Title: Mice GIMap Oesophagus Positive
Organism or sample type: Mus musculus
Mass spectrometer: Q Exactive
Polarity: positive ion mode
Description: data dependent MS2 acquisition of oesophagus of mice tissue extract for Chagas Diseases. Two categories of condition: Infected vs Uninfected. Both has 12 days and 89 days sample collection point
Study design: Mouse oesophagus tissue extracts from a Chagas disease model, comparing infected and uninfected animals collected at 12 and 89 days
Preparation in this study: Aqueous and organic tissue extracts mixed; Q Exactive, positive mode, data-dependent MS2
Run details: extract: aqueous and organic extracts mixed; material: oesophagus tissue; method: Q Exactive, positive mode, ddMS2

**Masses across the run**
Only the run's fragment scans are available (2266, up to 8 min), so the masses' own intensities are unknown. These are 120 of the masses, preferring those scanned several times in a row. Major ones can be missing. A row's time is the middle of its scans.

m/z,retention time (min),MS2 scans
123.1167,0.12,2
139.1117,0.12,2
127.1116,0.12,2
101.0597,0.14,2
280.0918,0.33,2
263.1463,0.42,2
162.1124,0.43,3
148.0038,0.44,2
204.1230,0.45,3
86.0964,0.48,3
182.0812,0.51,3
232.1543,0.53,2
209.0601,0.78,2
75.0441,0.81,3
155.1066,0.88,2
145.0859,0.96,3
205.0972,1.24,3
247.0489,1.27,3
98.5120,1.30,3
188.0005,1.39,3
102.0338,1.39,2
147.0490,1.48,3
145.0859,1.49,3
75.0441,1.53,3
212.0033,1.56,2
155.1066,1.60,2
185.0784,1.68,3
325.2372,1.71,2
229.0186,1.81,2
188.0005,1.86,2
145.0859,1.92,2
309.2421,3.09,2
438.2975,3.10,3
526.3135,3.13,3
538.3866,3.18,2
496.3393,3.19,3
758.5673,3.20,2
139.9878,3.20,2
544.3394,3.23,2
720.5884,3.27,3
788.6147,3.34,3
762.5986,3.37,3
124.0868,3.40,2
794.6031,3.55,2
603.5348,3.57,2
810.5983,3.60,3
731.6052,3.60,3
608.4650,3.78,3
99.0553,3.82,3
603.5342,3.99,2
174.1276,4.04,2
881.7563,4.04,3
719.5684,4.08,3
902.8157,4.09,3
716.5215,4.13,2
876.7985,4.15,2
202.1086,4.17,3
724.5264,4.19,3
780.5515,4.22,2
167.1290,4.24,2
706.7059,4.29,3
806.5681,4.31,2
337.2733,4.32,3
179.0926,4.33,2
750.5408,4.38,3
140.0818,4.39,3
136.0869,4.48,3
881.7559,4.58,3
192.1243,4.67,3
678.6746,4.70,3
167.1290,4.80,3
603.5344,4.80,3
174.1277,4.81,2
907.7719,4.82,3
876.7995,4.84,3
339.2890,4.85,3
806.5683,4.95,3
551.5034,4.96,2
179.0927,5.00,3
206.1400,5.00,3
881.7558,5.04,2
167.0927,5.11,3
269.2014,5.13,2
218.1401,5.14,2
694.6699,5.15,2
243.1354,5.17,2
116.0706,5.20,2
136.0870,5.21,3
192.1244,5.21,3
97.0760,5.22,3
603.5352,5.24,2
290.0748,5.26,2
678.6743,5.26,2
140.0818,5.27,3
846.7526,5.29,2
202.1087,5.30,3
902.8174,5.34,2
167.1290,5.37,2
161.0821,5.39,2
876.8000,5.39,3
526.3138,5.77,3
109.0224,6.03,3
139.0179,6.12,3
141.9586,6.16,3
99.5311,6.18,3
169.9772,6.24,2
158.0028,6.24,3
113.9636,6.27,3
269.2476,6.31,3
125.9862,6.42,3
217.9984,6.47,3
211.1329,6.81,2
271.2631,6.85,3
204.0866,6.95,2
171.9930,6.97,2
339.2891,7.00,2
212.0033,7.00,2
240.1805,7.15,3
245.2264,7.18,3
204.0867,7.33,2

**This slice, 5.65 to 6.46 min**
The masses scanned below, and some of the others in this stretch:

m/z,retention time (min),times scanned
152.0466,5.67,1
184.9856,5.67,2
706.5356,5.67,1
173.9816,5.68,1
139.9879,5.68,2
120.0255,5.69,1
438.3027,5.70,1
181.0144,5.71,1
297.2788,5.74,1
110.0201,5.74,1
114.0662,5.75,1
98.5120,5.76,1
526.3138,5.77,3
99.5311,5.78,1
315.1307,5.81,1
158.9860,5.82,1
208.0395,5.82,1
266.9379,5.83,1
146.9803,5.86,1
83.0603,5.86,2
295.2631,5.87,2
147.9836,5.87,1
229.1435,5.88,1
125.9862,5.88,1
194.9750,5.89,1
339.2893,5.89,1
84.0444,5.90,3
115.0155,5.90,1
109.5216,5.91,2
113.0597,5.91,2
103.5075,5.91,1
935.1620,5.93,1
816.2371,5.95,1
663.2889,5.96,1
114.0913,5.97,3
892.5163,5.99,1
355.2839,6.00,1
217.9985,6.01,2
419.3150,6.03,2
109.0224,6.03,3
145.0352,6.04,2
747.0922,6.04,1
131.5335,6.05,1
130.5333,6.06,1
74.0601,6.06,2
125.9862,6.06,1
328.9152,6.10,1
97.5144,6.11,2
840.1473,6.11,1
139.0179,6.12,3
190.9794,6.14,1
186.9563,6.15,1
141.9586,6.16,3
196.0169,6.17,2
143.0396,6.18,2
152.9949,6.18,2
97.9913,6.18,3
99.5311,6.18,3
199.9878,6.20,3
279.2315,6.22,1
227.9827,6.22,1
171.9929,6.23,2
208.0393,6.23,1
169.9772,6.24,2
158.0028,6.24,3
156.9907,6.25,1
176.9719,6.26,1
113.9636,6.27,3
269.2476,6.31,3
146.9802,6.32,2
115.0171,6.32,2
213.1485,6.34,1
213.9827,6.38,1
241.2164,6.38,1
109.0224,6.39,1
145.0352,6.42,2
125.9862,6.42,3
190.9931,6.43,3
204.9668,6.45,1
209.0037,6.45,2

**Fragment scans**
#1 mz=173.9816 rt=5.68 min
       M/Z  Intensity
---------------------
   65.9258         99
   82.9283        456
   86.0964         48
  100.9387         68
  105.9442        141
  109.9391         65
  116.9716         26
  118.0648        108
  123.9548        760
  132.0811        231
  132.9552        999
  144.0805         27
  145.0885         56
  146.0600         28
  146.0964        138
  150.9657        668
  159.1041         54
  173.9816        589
No annotation.

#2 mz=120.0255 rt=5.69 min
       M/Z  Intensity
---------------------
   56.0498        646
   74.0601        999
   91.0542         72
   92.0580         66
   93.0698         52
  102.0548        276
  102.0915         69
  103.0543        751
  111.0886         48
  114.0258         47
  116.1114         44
No confident match or formula.

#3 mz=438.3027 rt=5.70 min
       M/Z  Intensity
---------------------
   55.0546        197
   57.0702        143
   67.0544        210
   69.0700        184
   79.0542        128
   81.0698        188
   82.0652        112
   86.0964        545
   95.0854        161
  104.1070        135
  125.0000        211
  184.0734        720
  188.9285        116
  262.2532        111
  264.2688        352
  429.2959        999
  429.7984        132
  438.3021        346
By mass alone: 104.1070 C5H14NO+, 95.0854 C7H11+, 86.0964 C5H12N+, 82.0652 C5H8N+, 81.0698 C6H9+, 79.0542 C6H7+, 69.0700 C5H9+, 67.0544 C5H7+, 57.0702 C4H9+, 55.0546 C4H7+.

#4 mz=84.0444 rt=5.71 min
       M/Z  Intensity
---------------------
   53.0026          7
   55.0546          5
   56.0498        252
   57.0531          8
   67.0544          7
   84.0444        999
Likely formula C4H5NO ([M+H]+, ion C4H6NO+). (p = 0.80).
Assigned peaks: 84.0444 C4H6NO+ precursor | 56.0498 C3H6N+ loss of CO

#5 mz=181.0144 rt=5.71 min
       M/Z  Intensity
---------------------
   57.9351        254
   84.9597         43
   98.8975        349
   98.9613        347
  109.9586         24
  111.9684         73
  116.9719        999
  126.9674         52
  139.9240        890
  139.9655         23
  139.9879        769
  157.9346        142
Likely inorganic or metal-containing ion. (p = 0.80)

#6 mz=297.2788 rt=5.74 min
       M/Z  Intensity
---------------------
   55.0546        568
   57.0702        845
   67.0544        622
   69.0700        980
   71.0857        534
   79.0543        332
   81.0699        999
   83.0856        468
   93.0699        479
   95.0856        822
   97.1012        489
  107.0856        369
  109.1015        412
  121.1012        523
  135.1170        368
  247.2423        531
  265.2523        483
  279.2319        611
Tentatively the lipid FA 18:1 methyl ester (C19H36O2, [M+H]+). (p = 0.63).
Assigned peaks: 265.2523 C18H33O+ loss of CH4O | 247.2423 C18H31+ | 135.1170 C10H15+ | 121.1012 C9H13+ | 109.1015 C8H13+ | 107.0856 C8H11+ | 97.1012 C7H13+ | 95.0856 C7H11+ | 93.0699 C7H9+ | 83.0856 C6H11+ | 81.0699 C6H9+ | 79.0543 C6H7+ | 71.0857 C5H11+ | 69.0700 C5H9+ | 67.0544 C5H7+ | 57.0702 C4H9+ | 55.0546 C4H7+

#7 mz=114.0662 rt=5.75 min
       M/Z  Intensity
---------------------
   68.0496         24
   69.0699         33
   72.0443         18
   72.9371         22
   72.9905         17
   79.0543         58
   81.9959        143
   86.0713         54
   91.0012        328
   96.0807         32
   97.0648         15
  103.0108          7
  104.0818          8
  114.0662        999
The ion is C4H8N3O+. A better scan would help confirm this.

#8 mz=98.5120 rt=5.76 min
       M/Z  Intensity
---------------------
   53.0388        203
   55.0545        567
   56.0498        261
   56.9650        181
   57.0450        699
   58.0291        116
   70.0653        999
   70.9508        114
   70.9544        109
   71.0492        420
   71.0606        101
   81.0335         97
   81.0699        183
Unassigned.

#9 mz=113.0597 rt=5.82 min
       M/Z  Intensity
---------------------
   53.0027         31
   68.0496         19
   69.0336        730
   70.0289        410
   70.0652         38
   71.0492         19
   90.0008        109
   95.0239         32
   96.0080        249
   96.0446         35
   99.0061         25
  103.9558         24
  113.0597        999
The ion is C6H9O2+.

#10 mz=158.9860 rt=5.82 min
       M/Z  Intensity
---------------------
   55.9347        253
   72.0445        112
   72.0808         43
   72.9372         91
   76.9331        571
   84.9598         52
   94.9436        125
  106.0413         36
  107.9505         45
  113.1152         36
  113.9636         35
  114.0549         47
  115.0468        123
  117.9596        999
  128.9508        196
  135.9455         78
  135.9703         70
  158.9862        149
Likely inorganic or metal-containing ion. A better scan would help confirm this. (p = 0.76)

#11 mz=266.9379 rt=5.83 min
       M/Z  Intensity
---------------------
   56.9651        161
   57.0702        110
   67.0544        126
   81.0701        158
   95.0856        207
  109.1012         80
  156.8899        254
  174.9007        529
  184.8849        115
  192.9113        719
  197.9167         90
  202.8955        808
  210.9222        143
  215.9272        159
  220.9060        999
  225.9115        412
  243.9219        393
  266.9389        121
Likely inorganic or metal-containing ion. (p = 0.80)

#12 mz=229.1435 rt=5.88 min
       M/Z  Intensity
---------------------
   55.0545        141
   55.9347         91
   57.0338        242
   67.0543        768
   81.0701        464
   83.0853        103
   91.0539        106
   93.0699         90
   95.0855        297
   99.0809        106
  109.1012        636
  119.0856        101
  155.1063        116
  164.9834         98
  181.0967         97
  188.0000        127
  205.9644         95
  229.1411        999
Mass differences fit C6H10O4 to 83.0853. Ranked ion formulas (unconfirmed): C12H21O4+, score 0.74. Top candidate: [M+H]+ of C12H20O4. If C12H21O4+: assigned ions: 155.1063 C9H15O2+, 119.0856 C9H11+, 109.1012 C8H13+, 99.0809 C6H11O+, 95.0855 C7H11+, 93.0699 C7H9+, 91.0539 C7H7+, 83.0853 C6H11+, 81.0701 C6H9+, 67.0543 C5H7+, 57.0338 C3H5O+, 55.0545 C4H7+. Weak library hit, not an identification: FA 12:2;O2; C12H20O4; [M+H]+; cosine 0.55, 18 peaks. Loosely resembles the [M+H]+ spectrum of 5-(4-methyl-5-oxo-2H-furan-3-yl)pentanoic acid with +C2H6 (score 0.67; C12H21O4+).

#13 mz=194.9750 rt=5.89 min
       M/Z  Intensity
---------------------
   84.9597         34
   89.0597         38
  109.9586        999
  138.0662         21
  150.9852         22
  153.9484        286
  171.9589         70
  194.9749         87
Likely inorganic or metal-containing ion. A better scan would help confirm this. (p = 0.78)

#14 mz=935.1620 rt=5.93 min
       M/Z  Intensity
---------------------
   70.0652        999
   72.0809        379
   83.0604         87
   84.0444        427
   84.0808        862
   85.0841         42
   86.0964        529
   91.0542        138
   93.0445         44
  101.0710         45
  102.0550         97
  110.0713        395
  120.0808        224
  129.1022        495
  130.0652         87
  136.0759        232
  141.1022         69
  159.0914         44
By mass alone: 141.1022 C7H13N2O+, 136.0759 C8H10NO+, 130.0652 C9H8N+, 129.1022 C6H13N2O+, 120.0808 C8H10N+, 110.0713 C5H8N3+, 102.0550 C4H8NO2+, 91.0542 C7H7+, 86.0964 C5H12N+, 84.0808 C5H10N+, 84.0444 C4H6NO+, 83.0604 C4H7N2+, 72.0809 C4H10N+, 70.0652 C4H8N+.

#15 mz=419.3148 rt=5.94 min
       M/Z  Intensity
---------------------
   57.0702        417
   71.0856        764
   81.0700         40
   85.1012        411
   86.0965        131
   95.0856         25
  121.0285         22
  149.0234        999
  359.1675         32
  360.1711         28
By mass alone: 86.0965 C5H12N+, 85.1012 C6H13+, 71.0856 C5H11+, 57.0702 C4H9+.

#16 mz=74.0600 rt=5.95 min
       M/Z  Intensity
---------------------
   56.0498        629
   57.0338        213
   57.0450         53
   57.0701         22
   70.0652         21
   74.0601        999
Likely formula C3H7NO ([M+H]+, ion C3H8NO+). (p = 0.92).
Structure candidates for C3H7NO [M+H]+, most likely first: Aminoacetone, CC(=O)CN, p=45% | none of these, p=55%
Assigned peaks: 74.0601 C3H8NO+ precursor | 57.0338 C3H5O+ loss of NH3 | 56.0498 C3H6N+ loss of H2O

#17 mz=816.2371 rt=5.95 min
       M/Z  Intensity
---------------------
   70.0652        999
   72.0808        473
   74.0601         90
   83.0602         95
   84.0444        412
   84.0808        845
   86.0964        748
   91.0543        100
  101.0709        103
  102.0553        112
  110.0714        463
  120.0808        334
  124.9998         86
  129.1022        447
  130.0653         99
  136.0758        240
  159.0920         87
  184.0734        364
By mass alone: 159.0920 C10H11N2+, 136.0758 C8H10NO+, 130.0653 C9H8N+, 129.1022 C6H13N2O+, 120.0808 C8H10N+, 110.0714 C5H8N3+, 102.0553 C4H8NO2+, 101.0709 C4H9N2O+, 91.0543 C7H7+, 86.0964 C5H12N+, 84.0808 C5H10N+, 84.0444 C4H6NO+, 83.0602 C4H7N2+, 74.0601 C3H8NO+, 72.0808 C4H10N+, 70.0652 C4H8N+.

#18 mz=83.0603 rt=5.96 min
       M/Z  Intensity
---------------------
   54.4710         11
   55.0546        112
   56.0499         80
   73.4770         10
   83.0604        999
Likely formula C4H6N2 ([M+H]+, ion C4H7N2+).

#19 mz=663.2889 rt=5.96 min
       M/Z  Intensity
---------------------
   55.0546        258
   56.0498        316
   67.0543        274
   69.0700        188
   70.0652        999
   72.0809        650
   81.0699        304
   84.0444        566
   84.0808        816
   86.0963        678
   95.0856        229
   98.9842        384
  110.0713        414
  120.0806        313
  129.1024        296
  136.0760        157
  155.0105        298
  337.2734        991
By mass alone: 136.0760 C8H10NO+, 129.1024 C6H13N2O+, 120.0806 C8H10N+, 110.0713 C5H8N3+, 95.0856 C7H11+, 86.0963 C5H12N+, 84.0808 C5H10N+, 84.0444 C4H6NO+, 81.0699 C6H9+, 72.0809 C4H10N+, 70.0652 C4H8N+, 69.0700 C5H9+, 67.0543 C5H7+, 56.0498 C3H6N+, 55.0546 C4H7+. Ranked ion formulas (unconfirmed): C34H44N2NaO10+, score 0.08.

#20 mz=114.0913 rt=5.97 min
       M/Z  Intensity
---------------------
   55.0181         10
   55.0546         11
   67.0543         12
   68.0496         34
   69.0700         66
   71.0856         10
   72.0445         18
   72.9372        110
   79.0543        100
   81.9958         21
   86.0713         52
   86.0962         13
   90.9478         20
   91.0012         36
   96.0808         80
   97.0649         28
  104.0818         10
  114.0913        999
Likely formula C6H11NO ([M+H]+, ion C6H12NO+). (p = 0.76).
Structure candidates, most likely first: Caprolactam, OC1=NCCCCC1 as [M+H]+, p=34% | Aminocaproic acid, NCCCCCC(=O)O as [M+H-H2O]+, p=4% | none of these, p=62%
Assigned peaks: 114.0913 C6H12NO+ precursor | 97.0649 C6H9O+ loss of NH3 | 96.0808 C6H10N+ loss of H2O | 86.0962 C5H12N+ loss of CO | 79.0543 C6H7+ loss of H2O + NH3 | 72.0445 C3H6NO+ loss of C3H6 | 71.0856 C5H11+ loss of HNCO | 69.0700 C5H9+ loss of CH3NO | 68.0496 C4H6N+ loss of C2H6O | 67.0543 C5H7+ loss of CH5NO | 55.0546 C4H7+ loss of C2H5NO | 55.0181 C3H3O+ loss of C3H9N

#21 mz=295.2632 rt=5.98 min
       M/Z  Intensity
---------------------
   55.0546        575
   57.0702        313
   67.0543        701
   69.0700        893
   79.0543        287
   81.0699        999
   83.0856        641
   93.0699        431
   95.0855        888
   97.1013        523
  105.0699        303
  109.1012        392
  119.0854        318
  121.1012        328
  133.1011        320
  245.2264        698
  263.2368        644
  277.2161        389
Tentatively the lipid FA 18:1;O methyl ester (C19H36O3, [M+H-H2O]+). (p = 0.66).
Assigned peaks: 263.2368 C18H31O+ loss of CH4O | 245.2264 C18H29+ | 133.1011 C10H13+ | 121.1012 C9H13+ | 119.0854 C9H11+ | 109.1012 C8H13+ | 105.0699 C8H9+ | 97.1013 C7H13+ | 95.0855 C7H11+ | 93.0699 C7H9+ | 83.0856 C6H11+ | 81.0699 C6H9+ | 79.0543 C6H7+ | 69.0700 C5H9+ | 67.0543 C5H7+ | 57.0702 C4H9+ | 55.0546 C4H7+

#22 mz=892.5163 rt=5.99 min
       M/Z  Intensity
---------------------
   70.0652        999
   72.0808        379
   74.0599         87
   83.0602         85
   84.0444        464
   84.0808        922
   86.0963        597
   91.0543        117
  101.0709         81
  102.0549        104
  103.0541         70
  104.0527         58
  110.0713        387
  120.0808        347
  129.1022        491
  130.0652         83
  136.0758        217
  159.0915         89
Best ion formula, uncertain: C47H70N7O10+. (p = 0.70).
Assigned peaks: 159.0915 C10H11N2+ | 136.0758 C8H10NO+ | 130.0652 C9H8N+ | 129.1022 C6H13N2O+ | 120.0808 C8H10N+ | 110.0713 C5H8N3+ | 103.0541 C8H7+ | 102.0549 C4H8NO2+ | 101.0709 C4H9N2O+ | 91.0543 C7H7+ | 86.0963 C5H12N+ | 84.0808 C5H10N+ | 84.0444 C4H6NO+ | 83.0602 C4H7N2+ | 74.0599 C3H8NO+ | 72.0808 C4H10N+ | 70.0652 C4H8N+

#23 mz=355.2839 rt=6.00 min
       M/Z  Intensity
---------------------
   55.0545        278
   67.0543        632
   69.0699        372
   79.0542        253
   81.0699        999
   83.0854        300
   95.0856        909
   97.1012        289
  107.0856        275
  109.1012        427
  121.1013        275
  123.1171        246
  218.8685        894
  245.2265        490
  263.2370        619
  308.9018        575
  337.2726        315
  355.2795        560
Mass differences fit H2O to 337.2726. By mass alone: 123.1171 C9H15+, 121.1013 C9H13+, 109.1012 C8H13+, 107.0856 C8H11+, 97.1012 C7H13+, 95.0856 C7H11+, 83.0854 C6H11+, 81.0699 C6H9+, 79.0542 C6H7+, 69.0699 C5H9+, 67.0543 C5H7+, 55.0545 C4H7+.

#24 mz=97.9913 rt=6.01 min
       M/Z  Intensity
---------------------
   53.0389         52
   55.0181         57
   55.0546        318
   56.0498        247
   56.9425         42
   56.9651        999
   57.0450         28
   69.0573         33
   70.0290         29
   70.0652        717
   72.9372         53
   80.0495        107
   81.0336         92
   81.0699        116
No confident match or formula.

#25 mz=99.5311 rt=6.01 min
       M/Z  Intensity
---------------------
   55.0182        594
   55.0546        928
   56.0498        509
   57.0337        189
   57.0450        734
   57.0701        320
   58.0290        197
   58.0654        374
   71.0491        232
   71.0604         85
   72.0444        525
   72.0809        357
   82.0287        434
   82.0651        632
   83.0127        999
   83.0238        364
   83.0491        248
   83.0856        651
Not annotated.

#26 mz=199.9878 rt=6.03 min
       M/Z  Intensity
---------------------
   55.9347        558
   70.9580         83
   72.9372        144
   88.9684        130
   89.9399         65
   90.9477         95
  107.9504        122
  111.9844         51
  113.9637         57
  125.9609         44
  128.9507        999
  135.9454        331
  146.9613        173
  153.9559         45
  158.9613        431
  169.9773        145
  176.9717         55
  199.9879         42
Likely inorganic or metal-containing ion. (p = 0.80)

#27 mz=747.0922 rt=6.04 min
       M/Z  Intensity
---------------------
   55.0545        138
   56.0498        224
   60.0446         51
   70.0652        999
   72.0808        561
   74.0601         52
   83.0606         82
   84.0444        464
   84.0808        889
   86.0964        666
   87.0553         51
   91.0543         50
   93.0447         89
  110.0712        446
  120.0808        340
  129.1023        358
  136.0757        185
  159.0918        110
By mass alone: 159.0918 C10H11N2+, 136.0757 C8H10NO+, 129.1023 C6H13N2O+, 120.0808 C8H10N+, 110.0712 C5H8N3+, 93.0447 C5H5N2+, 87.0553 C3H7N2O+, 86.0964 C5H12N+, 84.0808 C5H10N+, 84.0444 C4H6NO+, 83.0606 C4H7N2+, 74.0601 C3H8NO+, 72.0808 C4H10N+, 70.0652 C4H8N+, 60.0446 C2H6NO+, 56.0498 C3H6N+, 55.0545 C4H7+.

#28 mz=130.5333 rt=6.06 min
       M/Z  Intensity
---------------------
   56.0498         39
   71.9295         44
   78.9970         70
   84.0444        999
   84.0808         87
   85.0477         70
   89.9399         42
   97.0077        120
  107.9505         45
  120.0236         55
Likely inorganic or metal-containing ion. A better scan would help confirm this. (p = 0.78)

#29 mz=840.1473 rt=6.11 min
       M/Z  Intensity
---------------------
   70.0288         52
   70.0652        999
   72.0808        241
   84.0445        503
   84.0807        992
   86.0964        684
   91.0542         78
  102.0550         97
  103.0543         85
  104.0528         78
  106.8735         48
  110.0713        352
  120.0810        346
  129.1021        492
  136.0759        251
By mass alone: 136.0759 C8H10NO+, 129.1021 C6H13N2O+, 120.0810 C8H10N+, 110.0713 C5H8N3+, 103.0543 C8H7+, 102.0550 C4H8NO2+, 91.0542 C7H7+, 86.0964 C5H12N+, 84.0807 C5H10N+, 84.0445 C4H6NO+, 72.0808 C4H10N+, 70.0652 C4H8N+, 70.0288 C3H4NO+.

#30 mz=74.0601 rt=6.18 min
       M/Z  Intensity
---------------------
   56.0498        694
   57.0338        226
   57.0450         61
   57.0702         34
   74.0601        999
Likely formula C3H7NO ([M+H]+, ion C3H8NO+). (p = 0.92).
Structure candidates for C3H7NO [M+H]+, most likely first: Aminoacetone, CC(=O)CN, p=45% | none of these, p=55%
Assigned peaks: 74.0601 C3H8NO+ precursor | 57.0338 C3H5O+ loss of NH3 | 56.0498 C3H6N+ loss of H2O

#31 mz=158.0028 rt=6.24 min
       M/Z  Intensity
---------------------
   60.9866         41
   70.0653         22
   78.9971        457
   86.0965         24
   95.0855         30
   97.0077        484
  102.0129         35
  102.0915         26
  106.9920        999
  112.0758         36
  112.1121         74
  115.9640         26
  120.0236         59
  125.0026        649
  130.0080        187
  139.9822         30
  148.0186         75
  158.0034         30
Mass differences fit CO to 130.0080.

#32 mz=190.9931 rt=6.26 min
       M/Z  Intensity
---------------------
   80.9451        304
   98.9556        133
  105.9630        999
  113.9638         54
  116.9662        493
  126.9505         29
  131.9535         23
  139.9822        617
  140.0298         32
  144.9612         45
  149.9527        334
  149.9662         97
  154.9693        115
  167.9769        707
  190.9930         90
Likely inorganic or metal-containing ion. (p = 0.80)

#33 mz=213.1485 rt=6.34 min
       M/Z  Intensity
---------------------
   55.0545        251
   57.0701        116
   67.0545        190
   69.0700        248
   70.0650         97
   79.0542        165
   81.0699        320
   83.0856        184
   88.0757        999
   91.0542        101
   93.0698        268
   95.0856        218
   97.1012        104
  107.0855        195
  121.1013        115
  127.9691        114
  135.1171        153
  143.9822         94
The ion is C12H21O3+. (p = 1.00).
Assigned peaks: 135.1171 C10H15+ loss of C2H6O3 | 121.1013 C9H13+ loss of C3H8O3 | 107.0855 C8H11+ | 97.1012 C7H13+ | 95.0856 C7H11+ | 93.0698 C7H9+ | 91.0542 C7H7+ | 83.0856 C6H11+ | 81.0699 C6H9+ | 79.0542 C6H7+ | 69.0700 C5H9+ | 67.0545 C5H7+ | 57.0701 C4H9+ | 55.0545 C4H7+

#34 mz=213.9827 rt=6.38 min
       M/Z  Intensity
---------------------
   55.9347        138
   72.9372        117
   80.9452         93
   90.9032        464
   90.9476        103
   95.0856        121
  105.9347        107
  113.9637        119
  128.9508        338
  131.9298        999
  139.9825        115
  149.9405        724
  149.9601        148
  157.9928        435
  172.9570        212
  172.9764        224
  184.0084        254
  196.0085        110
Likely inorganic or metal-containing ion. (p = 0.80)

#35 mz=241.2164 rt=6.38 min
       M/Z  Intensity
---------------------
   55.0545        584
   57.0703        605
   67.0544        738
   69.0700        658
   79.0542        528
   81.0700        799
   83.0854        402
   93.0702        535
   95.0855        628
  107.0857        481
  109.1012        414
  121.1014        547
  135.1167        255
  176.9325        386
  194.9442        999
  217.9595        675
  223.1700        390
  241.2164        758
The ion is C15H29O2+. (p = 1.00).
Assigned peaks: 241.2164 C15H29O2+ precursor | 121.1014 C9H13+ | 109.1012 C8H13+ | 107.0857 C8H11+ | 95.0855 C7H11+ | 93.0702 C7H9+ | 83.0854 C6H11+ | 81.0700 C6H9+ | 79.0542 C6H7+ | 69.0700 C5H9+ | 67.0544 C5H7+ | 57.0703 C4H9+ | 55.0545 C4H7+

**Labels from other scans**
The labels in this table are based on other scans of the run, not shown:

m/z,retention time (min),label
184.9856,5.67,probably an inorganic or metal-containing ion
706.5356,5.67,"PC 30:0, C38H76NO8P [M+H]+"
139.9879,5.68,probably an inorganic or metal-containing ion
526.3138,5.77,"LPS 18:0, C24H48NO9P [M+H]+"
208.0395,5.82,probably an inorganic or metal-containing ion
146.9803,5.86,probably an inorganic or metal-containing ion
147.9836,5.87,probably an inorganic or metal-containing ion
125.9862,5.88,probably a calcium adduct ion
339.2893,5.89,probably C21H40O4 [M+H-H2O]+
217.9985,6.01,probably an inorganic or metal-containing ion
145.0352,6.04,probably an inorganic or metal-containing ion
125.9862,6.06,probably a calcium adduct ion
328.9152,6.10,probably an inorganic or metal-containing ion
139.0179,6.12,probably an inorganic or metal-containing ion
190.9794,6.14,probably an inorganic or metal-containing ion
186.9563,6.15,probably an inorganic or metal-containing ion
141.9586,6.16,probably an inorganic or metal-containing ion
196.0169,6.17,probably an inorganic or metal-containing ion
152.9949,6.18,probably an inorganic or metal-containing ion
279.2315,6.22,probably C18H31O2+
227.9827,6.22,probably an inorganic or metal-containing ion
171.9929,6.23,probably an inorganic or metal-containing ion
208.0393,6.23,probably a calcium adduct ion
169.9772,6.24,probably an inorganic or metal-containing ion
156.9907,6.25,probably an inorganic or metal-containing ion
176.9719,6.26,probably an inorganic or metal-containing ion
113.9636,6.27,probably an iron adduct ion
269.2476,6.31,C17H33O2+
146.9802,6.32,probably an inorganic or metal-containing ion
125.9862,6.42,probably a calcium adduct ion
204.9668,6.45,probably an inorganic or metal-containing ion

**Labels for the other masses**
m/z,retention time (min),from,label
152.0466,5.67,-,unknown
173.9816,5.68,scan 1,unknown
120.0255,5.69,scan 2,unknown
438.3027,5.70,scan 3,unknown
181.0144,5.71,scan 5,probably an inorganic or metal-containing ion
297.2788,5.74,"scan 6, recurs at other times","tentatively FA 18:1 methyl ester, C19H36O2 [M+H]+ (perhaps background, or a peak's tail)"
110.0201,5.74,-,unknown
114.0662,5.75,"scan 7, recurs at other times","probably C4H8N3O+ (perhaps background, or a peak's tail)"
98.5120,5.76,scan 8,unknown
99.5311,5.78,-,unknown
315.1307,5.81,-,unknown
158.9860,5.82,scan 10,probably an inorganic or metal-containing ion
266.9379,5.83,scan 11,probably an inorganic or metal-containing ion
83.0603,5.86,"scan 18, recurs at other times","probably C4H6N2 [M+H]+ (perhaps background, or a peak's tail)"
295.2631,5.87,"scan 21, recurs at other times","tentatively FA 18:1;O methyl ester, C19H36O3 [M+H-H2O]+ (perhaps background, or a peak's tail)"
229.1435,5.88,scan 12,unknown
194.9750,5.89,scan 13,probably an inorganic or metal-containing ion
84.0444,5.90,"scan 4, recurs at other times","probably C4H5NO [M+H]+ (perhaps background, or a peak's tail)"
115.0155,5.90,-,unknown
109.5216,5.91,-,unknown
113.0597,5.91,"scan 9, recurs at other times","probably C6H9O2+ (perhaps background, or a peak's tail)"
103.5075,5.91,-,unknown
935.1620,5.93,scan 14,unknown
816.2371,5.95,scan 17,unknown
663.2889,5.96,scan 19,unknown
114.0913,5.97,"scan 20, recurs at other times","probably C6H11NO [M+H]+ (perhaps background, or a peak's tail)"
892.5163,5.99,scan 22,tentatively C47H70N7O10+
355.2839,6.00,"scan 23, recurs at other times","unknown (perhaps background, or a peak's tail)"
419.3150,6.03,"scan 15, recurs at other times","unknown (perhaps background, or a peak's tail)"
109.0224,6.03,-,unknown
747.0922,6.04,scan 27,unknown
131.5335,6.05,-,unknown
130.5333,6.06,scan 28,probably an inorganic or metal-containing ion
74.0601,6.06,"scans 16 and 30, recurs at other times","probably C3H7NO [M+H]+ (perhaps background, or a peak's tail)"
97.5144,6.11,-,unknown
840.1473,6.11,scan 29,unknown
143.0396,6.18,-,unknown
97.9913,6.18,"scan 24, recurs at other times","unknown (perhaps background, or a peak's tail)"
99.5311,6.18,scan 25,unknown
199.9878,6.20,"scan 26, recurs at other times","probably an inorganic or metal-containing ion (perhaps background, or a peak's tail)"
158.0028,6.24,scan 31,unknown
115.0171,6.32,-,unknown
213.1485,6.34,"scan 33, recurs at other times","C12H21O3+ (perhaps background, or a peak's tail)"
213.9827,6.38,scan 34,probably an inorganic or metal-containing ion
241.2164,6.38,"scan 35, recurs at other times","C15H29O2+ (perhaps background, or a peak's tail)"
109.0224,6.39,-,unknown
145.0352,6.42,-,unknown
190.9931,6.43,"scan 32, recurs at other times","probably an inorganic or metal-containing ion (perhaps background, or a peak's tail)"
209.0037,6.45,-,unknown